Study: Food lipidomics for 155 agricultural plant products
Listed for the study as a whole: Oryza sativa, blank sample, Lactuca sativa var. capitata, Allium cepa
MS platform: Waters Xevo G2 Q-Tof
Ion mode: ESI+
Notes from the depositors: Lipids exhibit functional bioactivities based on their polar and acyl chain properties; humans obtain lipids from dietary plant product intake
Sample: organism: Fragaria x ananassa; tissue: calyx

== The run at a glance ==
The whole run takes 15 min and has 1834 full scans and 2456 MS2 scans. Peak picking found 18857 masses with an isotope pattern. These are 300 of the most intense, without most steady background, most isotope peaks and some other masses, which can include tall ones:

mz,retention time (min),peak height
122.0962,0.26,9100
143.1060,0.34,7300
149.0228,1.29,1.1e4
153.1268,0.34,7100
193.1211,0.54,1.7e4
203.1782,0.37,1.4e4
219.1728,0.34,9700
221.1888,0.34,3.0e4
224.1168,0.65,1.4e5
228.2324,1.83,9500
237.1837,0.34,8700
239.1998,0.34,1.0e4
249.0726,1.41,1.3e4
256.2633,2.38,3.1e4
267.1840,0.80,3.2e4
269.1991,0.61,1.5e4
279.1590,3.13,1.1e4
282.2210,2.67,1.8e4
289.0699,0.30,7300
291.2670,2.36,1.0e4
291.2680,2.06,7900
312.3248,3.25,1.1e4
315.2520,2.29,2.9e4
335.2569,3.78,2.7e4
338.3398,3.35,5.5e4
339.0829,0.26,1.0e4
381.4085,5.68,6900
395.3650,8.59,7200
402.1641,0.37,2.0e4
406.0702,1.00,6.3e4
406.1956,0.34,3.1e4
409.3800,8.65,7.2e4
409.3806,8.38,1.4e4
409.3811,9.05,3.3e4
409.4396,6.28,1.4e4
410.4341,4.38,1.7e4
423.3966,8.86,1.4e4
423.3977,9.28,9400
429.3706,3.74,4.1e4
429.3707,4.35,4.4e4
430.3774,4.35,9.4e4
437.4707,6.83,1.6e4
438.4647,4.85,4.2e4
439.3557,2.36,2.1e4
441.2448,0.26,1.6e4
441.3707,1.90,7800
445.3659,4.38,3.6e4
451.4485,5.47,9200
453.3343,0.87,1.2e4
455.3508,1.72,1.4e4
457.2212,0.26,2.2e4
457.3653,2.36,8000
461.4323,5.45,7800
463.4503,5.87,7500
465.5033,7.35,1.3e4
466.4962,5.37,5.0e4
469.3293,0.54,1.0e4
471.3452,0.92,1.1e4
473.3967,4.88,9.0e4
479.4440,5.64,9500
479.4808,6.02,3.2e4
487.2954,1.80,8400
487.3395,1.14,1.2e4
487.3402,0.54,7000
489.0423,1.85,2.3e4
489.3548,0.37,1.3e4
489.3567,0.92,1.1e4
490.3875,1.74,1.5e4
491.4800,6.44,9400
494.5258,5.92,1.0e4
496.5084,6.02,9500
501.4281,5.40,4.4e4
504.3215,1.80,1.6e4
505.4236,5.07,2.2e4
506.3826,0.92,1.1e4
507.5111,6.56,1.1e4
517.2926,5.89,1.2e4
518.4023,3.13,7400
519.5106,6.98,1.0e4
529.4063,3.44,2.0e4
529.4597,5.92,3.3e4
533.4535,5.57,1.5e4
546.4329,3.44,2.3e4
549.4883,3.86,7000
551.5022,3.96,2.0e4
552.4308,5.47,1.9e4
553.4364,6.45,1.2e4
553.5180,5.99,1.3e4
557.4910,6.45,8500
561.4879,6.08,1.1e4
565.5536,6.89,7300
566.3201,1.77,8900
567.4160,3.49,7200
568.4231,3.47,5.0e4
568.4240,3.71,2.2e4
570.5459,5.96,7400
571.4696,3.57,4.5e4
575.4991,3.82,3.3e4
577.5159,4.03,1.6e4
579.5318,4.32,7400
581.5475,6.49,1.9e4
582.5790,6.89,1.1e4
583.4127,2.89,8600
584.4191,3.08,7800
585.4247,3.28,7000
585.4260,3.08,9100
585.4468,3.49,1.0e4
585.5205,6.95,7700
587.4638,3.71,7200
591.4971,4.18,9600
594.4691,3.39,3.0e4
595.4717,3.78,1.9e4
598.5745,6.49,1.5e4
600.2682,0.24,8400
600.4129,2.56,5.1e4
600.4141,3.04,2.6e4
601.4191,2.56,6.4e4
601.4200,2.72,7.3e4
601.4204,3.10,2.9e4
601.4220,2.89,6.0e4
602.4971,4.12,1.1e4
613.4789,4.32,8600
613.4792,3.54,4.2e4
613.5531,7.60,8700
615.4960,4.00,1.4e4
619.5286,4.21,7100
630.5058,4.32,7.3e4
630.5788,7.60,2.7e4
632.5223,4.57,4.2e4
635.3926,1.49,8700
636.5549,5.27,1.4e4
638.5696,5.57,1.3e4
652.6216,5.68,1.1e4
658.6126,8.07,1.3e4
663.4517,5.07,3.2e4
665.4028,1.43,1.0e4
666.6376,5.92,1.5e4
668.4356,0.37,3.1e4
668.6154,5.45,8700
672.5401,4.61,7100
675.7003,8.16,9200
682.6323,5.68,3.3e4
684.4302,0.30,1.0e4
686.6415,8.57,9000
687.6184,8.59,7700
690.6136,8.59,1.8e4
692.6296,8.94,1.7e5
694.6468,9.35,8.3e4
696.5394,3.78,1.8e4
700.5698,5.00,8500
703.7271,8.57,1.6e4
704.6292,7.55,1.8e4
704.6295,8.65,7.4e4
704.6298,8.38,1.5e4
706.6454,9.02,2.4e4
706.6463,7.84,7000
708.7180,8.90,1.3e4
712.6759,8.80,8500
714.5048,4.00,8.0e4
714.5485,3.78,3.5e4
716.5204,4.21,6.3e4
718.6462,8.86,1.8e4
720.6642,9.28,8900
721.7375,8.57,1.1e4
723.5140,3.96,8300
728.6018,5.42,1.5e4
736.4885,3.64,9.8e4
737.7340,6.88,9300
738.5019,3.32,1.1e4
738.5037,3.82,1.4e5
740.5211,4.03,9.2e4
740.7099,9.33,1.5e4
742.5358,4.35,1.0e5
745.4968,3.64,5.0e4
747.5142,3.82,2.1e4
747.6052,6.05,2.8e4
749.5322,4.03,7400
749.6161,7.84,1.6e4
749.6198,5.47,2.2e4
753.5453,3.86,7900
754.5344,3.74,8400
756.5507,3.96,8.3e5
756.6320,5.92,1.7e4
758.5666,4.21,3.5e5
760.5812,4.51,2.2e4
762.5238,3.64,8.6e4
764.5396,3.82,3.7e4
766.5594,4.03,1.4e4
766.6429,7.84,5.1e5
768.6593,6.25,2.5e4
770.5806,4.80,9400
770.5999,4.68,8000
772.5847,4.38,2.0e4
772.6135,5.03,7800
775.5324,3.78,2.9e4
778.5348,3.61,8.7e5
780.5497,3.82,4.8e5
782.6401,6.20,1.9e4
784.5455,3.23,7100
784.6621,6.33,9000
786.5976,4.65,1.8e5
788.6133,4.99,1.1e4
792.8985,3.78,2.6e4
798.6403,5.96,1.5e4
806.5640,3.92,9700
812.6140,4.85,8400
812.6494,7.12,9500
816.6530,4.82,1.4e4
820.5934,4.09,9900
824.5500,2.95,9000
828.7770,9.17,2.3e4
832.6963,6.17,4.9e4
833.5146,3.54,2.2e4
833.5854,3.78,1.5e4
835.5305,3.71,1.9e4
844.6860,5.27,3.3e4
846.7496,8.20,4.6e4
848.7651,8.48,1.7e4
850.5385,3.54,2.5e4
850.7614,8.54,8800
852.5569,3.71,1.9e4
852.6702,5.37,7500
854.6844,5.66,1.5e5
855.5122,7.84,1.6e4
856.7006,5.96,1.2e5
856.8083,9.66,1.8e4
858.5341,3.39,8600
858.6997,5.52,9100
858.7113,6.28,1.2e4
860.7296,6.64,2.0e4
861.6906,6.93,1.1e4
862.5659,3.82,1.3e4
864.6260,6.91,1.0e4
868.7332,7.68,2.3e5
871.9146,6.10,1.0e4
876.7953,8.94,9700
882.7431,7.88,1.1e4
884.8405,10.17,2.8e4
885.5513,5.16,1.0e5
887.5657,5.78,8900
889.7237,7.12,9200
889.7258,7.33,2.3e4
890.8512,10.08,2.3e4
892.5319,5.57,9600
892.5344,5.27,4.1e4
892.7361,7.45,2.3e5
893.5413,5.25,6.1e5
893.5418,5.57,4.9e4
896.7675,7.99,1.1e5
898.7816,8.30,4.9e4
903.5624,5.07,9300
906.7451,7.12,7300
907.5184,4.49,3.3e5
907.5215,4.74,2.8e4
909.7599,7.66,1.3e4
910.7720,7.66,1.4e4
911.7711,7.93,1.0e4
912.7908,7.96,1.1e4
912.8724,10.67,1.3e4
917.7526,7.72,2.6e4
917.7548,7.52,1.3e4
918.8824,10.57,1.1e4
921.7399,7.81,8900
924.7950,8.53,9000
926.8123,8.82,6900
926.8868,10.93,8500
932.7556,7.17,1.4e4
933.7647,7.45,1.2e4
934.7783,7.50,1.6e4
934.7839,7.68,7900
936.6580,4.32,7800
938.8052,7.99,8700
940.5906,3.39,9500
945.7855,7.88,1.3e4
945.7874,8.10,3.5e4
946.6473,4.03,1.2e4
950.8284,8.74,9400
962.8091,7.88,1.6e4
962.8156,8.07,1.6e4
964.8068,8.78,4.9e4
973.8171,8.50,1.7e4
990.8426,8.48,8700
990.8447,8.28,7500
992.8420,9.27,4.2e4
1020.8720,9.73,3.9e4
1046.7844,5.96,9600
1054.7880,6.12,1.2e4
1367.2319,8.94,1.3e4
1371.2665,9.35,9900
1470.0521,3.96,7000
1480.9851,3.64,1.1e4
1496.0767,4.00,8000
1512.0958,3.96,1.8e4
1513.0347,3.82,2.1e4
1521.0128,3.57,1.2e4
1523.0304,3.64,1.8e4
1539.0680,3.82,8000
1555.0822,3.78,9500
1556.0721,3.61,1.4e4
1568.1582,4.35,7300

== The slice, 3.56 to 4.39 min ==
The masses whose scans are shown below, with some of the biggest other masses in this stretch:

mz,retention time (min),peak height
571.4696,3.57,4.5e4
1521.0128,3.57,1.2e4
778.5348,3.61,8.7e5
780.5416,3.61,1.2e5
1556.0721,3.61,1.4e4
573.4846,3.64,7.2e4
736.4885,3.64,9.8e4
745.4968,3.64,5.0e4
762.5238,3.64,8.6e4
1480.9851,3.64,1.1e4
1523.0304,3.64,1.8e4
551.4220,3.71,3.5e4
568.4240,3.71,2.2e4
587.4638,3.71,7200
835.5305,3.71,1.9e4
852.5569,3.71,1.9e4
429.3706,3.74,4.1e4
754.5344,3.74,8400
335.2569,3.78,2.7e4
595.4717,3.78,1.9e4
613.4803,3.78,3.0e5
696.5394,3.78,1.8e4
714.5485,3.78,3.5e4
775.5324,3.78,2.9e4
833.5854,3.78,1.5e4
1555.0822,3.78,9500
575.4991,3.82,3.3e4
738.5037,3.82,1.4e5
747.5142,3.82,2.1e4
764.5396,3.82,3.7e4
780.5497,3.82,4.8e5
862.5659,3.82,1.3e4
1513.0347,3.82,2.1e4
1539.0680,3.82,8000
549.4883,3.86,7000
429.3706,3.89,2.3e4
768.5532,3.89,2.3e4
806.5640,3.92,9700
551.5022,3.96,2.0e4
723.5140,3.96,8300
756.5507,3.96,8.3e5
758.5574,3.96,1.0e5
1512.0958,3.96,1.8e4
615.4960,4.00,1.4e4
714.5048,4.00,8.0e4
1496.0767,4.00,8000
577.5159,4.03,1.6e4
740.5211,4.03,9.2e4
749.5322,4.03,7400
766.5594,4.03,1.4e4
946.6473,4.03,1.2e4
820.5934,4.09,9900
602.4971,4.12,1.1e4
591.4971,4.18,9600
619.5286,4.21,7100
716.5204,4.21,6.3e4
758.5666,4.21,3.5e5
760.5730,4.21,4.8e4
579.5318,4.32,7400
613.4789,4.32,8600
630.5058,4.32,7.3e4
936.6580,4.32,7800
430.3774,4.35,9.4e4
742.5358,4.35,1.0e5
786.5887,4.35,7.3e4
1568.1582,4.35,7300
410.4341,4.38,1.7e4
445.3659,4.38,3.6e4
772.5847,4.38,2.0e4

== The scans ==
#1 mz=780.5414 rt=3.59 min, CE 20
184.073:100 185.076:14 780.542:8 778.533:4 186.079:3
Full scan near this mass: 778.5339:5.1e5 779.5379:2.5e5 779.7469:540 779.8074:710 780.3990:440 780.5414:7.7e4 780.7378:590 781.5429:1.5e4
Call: Likely formula C44H78NO8P ([M+H]+, ion C44H79NO8P+). This scan alone may not settle the call. Estimated probability 0.72.
Fragment ions: m/z 184.073 C5H15NO4P+

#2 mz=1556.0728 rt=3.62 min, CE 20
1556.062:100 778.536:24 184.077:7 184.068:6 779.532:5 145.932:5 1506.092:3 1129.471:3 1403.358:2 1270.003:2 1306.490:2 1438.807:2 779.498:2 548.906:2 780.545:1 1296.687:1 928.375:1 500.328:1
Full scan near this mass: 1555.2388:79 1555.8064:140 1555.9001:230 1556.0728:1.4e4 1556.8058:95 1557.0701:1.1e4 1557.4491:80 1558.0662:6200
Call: Best ion formula, uncertain: C88H153N2O16P2+. Another ion of the same compound would help confirm this.

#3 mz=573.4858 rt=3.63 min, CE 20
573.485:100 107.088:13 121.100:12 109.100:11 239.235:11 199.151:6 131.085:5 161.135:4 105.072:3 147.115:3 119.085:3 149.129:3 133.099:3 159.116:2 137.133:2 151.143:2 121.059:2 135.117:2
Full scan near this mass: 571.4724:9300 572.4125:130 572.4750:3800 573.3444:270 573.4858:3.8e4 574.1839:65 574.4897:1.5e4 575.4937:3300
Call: Best ion formula, uncertain: C37H65O4+. Estimated probability 0.60.
Fragment ions: m/z 109.100 C8H13+; m/z 119.085 C9H11+; m/z 121.100 C9H13+; m/z 131.085 C10H11+; m/z 135.117 C10H15+; m/z 137.133 C10H17+; m/z 147.115 C11H15+; m/z 159.116 C12H15+; m/z 239.235 C16H31O+; m/z 573.485 C37H65O4+ precursor

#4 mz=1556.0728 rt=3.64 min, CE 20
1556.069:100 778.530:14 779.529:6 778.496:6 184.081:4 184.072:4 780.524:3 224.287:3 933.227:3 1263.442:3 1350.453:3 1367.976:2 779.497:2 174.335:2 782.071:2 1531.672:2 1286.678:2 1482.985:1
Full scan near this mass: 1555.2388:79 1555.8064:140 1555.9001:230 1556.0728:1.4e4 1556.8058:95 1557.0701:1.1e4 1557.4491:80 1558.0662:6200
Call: Best ion formula, uncertain: C88H153N2O16P2+. Another ion of the same compound would help confirm this.

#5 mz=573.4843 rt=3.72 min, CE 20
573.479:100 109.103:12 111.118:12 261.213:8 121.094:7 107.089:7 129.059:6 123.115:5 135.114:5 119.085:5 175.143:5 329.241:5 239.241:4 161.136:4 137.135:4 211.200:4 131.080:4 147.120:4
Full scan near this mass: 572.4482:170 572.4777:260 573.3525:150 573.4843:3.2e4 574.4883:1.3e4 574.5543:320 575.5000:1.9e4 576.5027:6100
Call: Small ions: 131.080 C5H11N2O2+, 111.118 C8H15+. Formula: undetermined. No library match.

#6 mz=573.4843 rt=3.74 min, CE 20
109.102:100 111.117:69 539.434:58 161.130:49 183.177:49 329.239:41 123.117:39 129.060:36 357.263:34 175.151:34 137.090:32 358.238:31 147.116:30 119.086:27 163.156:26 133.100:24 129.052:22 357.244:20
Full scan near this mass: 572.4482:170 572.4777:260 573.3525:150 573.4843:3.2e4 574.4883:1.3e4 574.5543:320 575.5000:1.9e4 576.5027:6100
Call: Small ions: 163.156 C6H19N4O+, 111.117 C8H15+, 109.102 C8H13+. Formula: undetermined. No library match.

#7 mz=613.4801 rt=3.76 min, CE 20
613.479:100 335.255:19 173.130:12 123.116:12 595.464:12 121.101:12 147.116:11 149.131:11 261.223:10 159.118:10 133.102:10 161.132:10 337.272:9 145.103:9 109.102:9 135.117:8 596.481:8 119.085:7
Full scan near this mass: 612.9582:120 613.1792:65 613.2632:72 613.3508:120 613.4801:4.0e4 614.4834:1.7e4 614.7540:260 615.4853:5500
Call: Likely formula C39H64O5 ([M+H]+, ion C39H65O5+). Estimated probability 0.90. Class: Glycerolipids.
Fragment ions: m/z 109.102 C8H13+; m/z 119.085 C9H11+; m/z 121.101 C9H13+; m/z 123.116 C9H15+; m/z 133.102 C10H13+; m/z 135.117 C10H15+; m/z 147.116 C11H15+; m/z 149.131 C11H17+; m/z 159.118 C12H15+; m/z 161.132 C12H17+; m/z 261.223 C18H29O+; m/z 335.255 C21H35O3+; m/z 337.272 C21H37O3+; m/z 613.479 C39H65O5+ precursor

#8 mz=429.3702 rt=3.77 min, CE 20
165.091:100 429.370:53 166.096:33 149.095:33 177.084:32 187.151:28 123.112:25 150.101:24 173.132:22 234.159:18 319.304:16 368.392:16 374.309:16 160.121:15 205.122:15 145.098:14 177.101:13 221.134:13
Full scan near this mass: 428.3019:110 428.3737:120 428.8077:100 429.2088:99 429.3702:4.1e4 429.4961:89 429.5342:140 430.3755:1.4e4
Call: Best ion formula, uncertain: C29H49O2+. Some main peaks are unassigned, so the spectrum may be mixed.

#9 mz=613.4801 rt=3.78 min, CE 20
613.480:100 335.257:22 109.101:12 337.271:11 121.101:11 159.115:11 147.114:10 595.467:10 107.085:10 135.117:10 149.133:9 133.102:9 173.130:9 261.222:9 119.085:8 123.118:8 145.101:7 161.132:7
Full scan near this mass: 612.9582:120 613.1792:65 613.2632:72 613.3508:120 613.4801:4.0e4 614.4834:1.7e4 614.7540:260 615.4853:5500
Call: Likely formula C39H64O5 ([M+H]+, ion C39H65O5+). Estimated probability 0.94.
Fragment ions: m/z 107.085 C8H11+; m/z 109.101 C8H13+; m/z 119.085 C9H11+; m/z 121.101 C9H13+; m/z 123.118 C9H15+; m/z 133.102 C10H13+; m/z 135.117 C10H15+; m/z 145.101 C11H13+; m/z 149.133 C11H17+; m/z 161.132 C12H17+; m/z 261.222 C18H29O+; m/z 335.257 C21H35O3+; m/z 337.271 C21H37O3+; m/z 595.467 C39H63O4+; m/z 613.480 C39H65O5+ precursor

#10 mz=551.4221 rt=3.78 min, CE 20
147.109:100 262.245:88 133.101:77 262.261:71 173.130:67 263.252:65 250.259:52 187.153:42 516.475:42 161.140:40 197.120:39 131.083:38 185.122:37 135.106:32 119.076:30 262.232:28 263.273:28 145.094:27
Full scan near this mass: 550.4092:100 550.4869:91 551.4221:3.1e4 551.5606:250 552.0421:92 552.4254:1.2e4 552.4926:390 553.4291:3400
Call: The ion is C40H55O+. This scan alone may not settle the call. Some main peaks are unassigned, so the spectrum may be mixed.

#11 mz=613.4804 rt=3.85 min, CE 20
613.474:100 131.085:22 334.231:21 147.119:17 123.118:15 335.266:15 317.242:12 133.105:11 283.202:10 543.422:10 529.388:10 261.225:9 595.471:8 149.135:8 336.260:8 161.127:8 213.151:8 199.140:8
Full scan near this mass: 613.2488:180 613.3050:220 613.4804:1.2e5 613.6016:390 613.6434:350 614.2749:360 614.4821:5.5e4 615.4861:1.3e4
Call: Neutral losses: H2O to 595.471. Small ions: 123.118 C9H15+. Formula: undetermined. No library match.

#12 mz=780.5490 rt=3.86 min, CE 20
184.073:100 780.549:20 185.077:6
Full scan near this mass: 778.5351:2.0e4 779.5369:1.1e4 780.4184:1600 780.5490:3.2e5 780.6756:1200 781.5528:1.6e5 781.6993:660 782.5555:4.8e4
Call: Likely formula C44H78NO8P ([M+H]+, ion C44H79NO8P+). Estimated probability 0.81.
Fragment ions: m/z 184.073 C5H15NO4P+; m/z 780.549 C44H79NO8P+ precursor

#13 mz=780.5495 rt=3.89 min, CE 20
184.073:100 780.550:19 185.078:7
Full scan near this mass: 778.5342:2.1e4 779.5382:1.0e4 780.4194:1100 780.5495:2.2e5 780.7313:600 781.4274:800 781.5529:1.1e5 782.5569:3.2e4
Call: Likely the lipid PC 36:5 (C44H78NO8P, [M+H]+). This scan alone may not settle the call. Estimated probability 0.84.
Fragment ions: m/z 184.073 C5H15NO4P+; m/z 780.550 C44H79NO8P+ precursor

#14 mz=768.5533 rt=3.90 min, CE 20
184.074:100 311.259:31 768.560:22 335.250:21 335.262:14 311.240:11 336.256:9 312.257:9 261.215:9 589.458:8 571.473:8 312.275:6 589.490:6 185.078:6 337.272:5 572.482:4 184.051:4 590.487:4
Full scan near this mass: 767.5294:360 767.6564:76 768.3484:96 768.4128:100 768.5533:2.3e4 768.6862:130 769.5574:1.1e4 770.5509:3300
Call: Best ion formula, uncertain: C43H79NO8P+.
Fragment ions: m/z 184.074 C5H15NO4P+; m/z 311.240 C22H31O+; m/z 311.259 C19H35O3+; m/z 337.272 C21H37O3+; m/z 571.473 C37H63O4+; m/z 768.560 C43H79NO8P+ precursor

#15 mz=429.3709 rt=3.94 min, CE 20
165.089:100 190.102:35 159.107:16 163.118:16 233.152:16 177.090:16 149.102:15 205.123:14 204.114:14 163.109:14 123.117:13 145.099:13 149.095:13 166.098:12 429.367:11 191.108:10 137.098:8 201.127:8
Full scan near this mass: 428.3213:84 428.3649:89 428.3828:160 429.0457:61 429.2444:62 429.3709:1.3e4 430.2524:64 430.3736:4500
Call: Best ion formula, uncertain: C29H49O2+. Estimated probability 0.83.
Fragment ions: m/z 123.117 C9H15+; m/z 137.098 C9H13O+; m/z 149.095 C10H13O+; m/z 165.089 C10H13O2+; m/z 177.090 C11H13O2+; m/z 201.127 C14H17O+; m/z 205.123 C13H17O2+; m/z 233.152 C15H21O2+

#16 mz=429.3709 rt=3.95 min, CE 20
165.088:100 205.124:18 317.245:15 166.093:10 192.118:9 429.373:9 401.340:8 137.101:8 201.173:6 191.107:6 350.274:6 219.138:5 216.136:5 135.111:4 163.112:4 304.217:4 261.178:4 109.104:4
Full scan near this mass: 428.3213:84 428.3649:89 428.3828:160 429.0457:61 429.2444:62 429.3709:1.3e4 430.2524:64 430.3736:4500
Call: The ion is C29H49O2+. This scan alone may not settle the call. Some main peaks are unassigned, so the spectrum may be mixed.

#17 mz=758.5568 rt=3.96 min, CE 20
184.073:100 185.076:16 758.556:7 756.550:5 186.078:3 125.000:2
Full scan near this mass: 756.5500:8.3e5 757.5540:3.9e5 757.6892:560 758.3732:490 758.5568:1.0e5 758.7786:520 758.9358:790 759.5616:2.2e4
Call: Likely the lipid PC 34:2 (C42H80NO8P, [M+H]+). This scan alone may not settle the call. Estimated probability 0.83.
Fragment ions: m/z 184.073 C5H15NO4P+

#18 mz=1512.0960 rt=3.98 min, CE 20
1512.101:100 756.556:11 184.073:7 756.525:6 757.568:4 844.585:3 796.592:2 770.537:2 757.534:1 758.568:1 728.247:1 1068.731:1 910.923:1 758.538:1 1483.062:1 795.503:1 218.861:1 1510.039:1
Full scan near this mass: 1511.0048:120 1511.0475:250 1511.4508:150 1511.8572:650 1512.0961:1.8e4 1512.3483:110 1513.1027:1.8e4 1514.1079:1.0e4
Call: The ion is C84H157N2O16P2+. Another ion of the same compound would help confirm this.

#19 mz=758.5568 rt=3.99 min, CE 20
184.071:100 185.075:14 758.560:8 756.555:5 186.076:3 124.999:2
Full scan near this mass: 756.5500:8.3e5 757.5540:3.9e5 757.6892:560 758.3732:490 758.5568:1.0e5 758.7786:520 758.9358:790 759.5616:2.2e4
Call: The ion is C42H81NO8P+. This scan alone may not settle the call. Estimated probability 0.95.

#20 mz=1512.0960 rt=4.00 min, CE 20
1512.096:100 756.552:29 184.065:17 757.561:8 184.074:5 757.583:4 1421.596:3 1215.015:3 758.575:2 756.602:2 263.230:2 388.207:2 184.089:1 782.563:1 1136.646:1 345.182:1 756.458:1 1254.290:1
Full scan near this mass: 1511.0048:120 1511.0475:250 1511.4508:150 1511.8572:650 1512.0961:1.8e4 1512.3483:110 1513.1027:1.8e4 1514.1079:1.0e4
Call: The ion is C84H157N2O16P2+. Another ion of the same compound would help confirm this.

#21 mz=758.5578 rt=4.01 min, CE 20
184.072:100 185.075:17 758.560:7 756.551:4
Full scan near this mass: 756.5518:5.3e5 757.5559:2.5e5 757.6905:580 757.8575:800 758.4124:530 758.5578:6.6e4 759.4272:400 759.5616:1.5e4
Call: Likely formula C42H80NO8P ([M+H]+, ion C42H81NO8P+). Estimated probability 0.82. Class: Glycerophospholipids. This scan alone may not settle the call.
Fragment ions: m/z 184.072 C5H15NO4P+

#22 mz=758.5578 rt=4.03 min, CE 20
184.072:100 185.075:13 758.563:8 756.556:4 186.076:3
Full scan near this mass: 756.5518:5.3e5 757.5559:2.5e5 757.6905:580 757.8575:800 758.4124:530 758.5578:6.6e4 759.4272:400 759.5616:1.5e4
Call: Likely formula C42H80NO8P ([M+H]+, ion C42H81NO8P+). This scan alone may not settle the call. Estimated probability 0.84.
Fragment ions: m/z 184.072 C5H15NO4P+

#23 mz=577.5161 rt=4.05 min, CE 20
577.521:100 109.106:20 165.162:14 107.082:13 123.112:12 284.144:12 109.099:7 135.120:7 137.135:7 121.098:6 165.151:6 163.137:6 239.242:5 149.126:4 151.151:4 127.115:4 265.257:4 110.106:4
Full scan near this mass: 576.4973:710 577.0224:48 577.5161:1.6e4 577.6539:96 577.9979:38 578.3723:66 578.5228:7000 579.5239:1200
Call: Best ion formula, uncertain: C37H69O4+. This scan alone may not settle the call.

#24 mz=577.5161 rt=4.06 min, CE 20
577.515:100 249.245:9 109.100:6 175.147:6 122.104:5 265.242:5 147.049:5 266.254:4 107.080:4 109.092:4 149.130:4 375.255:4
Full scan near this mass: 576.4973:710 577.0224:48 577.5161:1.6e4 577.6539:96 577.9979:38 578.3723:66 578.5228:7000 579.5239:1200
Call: The ion is C37H69O4+. This scan alone may not settle the call.

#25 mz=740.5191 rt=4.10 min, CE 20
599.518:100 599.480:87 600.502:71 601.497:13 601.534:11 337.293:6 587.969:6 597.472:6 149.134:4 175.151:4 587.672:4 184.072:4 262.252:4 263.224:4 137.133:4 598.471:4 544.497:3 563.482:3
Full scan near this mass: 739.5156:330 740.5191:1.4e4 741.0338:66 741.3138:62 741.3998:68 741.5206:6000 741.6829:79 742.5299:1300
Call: Best ion formula, uncertain: C41H75NO8P+. Estimated probability 0.58.
Fragment ions: m/z 149.134 C11H17+; m/z 599.480 C35H68O5P+; m/z 599.518 C36H72O4P+; m/z 600.502 C38H66NO4+

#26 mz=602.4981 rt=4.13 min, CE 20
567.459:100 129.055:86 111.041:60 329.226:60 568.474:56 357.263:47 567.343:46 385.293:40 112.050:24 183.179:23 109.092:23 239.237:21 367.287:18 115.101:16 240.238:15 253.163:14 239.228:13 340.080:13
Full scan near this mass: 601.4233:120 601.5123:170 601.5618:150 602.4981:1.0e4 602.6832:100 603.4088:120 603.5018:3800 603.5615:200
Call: Best ion formula, uncertain: C34H68NO7+. Estimated probability 0.58.
Ranked candidates for C34H64O7 [M+NH4]+: CCCCCCCCCCCCCC(=O)OC(CO)C1OCC(O)C1OC(=O)CCCCCCCCCCCCC 0.19; not listed 0.81
Fragment ions: m/z 129.055 C6H9O3+; m/z 239.237 C16H31O+; m/z 253.163 C11H25O6+; m/z 357.263 C20H37O5+; m/z 385.293 C22H41O5+; m/z 567.459 C34H63O6+

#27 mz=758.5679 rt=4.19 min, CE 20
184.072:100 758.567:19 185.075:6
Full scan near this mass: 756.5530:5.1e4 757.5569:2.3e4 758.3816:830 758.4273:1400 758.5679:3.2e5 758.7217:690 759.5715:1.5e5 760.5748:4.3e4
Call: Tentatively the lipid PC 34:2 (C42H80NO8P, [M+H]+). Estimated probability 0.54.
Fragment ions: m/z 184.072 C5H15NO4P+; m/z 758.567 C42H81NO8P+ precursor

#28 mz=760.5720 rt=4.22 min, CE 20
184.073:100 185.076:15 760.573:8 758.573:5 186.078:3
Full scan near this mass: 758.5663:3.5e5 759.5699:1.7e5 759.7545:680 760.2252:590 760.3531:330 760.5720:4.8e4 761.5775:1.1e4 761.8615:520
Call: Likely the lipid PC 34:2 (C42H80NO8P, [M+H]+). What was isolated is the M+2 isotope of that ion. Estimated probability 0.84.

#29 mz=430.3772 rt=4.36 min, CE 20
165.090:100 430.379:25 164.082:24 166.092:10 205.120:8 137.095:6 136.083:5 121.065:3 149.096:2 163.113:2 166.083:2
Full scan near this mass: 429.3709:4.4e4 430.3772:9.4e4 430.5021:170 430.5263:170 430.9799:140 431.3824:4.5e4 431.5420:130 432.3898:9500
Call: Best ion formula, uncertain: C29H49O2+. What was isolated is the M+1 isotope of that ion. Estimated probability 0.75.

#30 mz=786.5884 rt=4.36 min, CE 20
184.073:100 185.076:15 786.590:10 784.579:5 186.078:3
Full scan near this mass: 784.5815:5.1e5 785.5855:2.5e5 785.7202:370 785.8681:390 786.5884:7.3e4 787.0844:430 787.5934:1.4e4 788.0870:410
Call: The ion is C44H85NO8P+. Estimated probability 0.92. Class: Glycerophospholipids. This scan alone may not settle the call.
Fragment ions: m/z 184.073 C5H15NO4P+

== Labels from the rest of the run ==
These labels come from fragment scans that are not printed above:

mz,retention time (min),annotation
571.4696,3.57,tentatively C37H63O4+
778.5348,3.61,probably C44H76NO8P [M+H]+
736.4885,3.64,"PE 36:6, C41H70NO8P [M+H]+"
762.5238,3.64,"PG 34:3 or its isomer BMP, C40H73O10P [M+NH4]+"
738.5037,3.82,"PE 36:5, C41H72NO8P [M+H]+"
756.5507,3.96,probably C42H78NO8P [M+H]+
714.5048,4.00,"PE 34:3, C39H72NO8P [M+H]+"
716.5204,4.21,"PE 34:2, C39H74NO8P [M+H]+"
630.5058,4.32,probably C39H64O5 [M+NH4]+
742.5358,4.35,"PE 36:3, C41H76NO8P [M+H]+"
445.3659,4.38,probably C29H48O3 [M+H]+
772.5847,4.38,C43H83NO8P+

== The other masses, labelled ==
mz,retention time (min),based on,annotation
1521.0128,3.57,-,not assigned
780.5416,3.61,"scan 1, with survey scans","probably an isotope peak of 778.5339, and not the ion that its scan alone suggests"
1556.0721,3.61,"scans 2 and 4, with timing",probably [2M+H]+ of the molecule that gives 778.5348 (C44H76NO8P)
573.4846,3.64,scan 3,tentatively C37H65O4+
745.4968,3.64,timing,probably [M+H]+ of the molecule that gives 762.5238 (PG 34:3 or its isomer BMP)
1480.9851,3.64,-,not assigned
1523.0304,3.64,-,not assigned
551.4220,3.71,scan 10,probably C40H55O+ (the spectrum may be mixed)
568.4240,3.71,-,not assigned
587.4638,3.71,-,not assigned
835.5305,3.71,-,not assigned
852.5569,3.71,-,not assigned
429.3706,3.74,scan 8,tentatively C29H49O2+ (the spectrum may be mixed)
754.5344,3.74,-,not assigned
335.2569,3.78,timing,probably an in-source fragment of the molecule that gives 613.4803 (C39H64O5)
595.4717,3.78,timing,probably [M+H-H2O]+ of the molecule that gives 613.4803 (C39H64O5)
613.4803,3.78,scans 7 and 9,probably C39H64O5 [M+H]+
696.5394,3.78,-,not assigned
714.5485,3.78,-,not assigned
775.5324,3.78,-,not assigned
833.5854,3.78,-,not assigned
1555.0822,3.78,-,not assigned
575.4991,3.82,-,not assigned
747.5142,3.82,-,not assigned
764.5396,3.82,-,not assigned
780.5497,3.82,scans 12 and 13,"likely PC 36:5, C44H78NO8P [M+H]+"
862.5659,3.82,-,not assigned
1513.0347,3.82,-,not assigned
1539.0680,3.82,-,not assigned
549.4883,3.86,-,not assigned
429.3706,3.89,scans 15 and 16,tentatively C29H49O2+
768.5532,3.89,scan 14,tentatively C43H79NO8P+
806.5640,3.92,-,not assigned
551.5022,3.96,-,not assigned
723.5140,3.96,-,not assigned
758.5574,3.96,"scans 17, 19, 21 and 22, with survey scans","probably an isotope peak of 756.5507, and not the ion that its scan alone suggests"
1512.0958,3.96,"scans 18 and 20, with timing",probably [2M+H]+ of the molecule that gives 756.5507 (C42H78NO8P)
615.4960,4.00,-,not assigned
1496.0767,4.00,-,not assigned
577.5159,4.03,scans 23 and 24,tentatively C37H69O4+
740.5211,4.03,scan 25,tentatively C41H75NO8P+
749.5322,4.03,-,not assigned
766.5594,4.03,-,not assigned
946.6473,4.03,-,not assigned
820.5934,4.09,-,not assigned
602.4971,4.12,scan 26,tentatively C34H68NO7+
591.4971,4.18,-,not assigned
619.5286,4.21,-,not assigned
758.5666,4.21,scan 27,"tentatively PC 34:2, C42H80NO8P [M+H]+"
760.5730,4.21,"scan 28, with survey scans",probably an isotope peak of 758.5666
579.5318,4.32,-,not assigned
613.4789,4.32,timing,probably [M+H]+ of the molecule that gives 630.5058 (C39H64O5)
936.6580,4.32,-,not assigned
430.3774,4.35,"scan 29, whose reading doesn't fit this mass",not assigned
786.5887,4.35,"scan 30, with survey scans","probably an isotope peak of 784.5816, and not the ion that its scan alone suggests"
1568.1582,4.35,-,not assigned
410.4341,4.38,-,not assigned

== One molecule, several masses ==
- At 3.61 min, 2 masses probably come from one molecule, C44H76NO8P: 778.5348 [M+H]+ and 1556.0721 [2M+H]+.
- At 3.64 min, 2 masses probably come from one molecule, PG 34:3 or its isomer BMP (C40H73O10P): 762.5238 [M+NH4]+ and 745.4968 [M+H]+.
- At 3.78 min, 3 masses probably come from one molecule, C39H64O5: 613.4803 [M+H]+, 595.4717 [M+H-H2O]+ and 335.2569 fragment.
- At 3.96 min, 2 masses probably come from one molecule, C42H78NO8P: 756.5507 [M+H]+ and 1512.0958 [2M+H]+.
- At 4.32 min, 2 masses probably come from one molecule, C39H64O5: 630.5058 [M+NH4]+ and 613.4789 [M+H]+.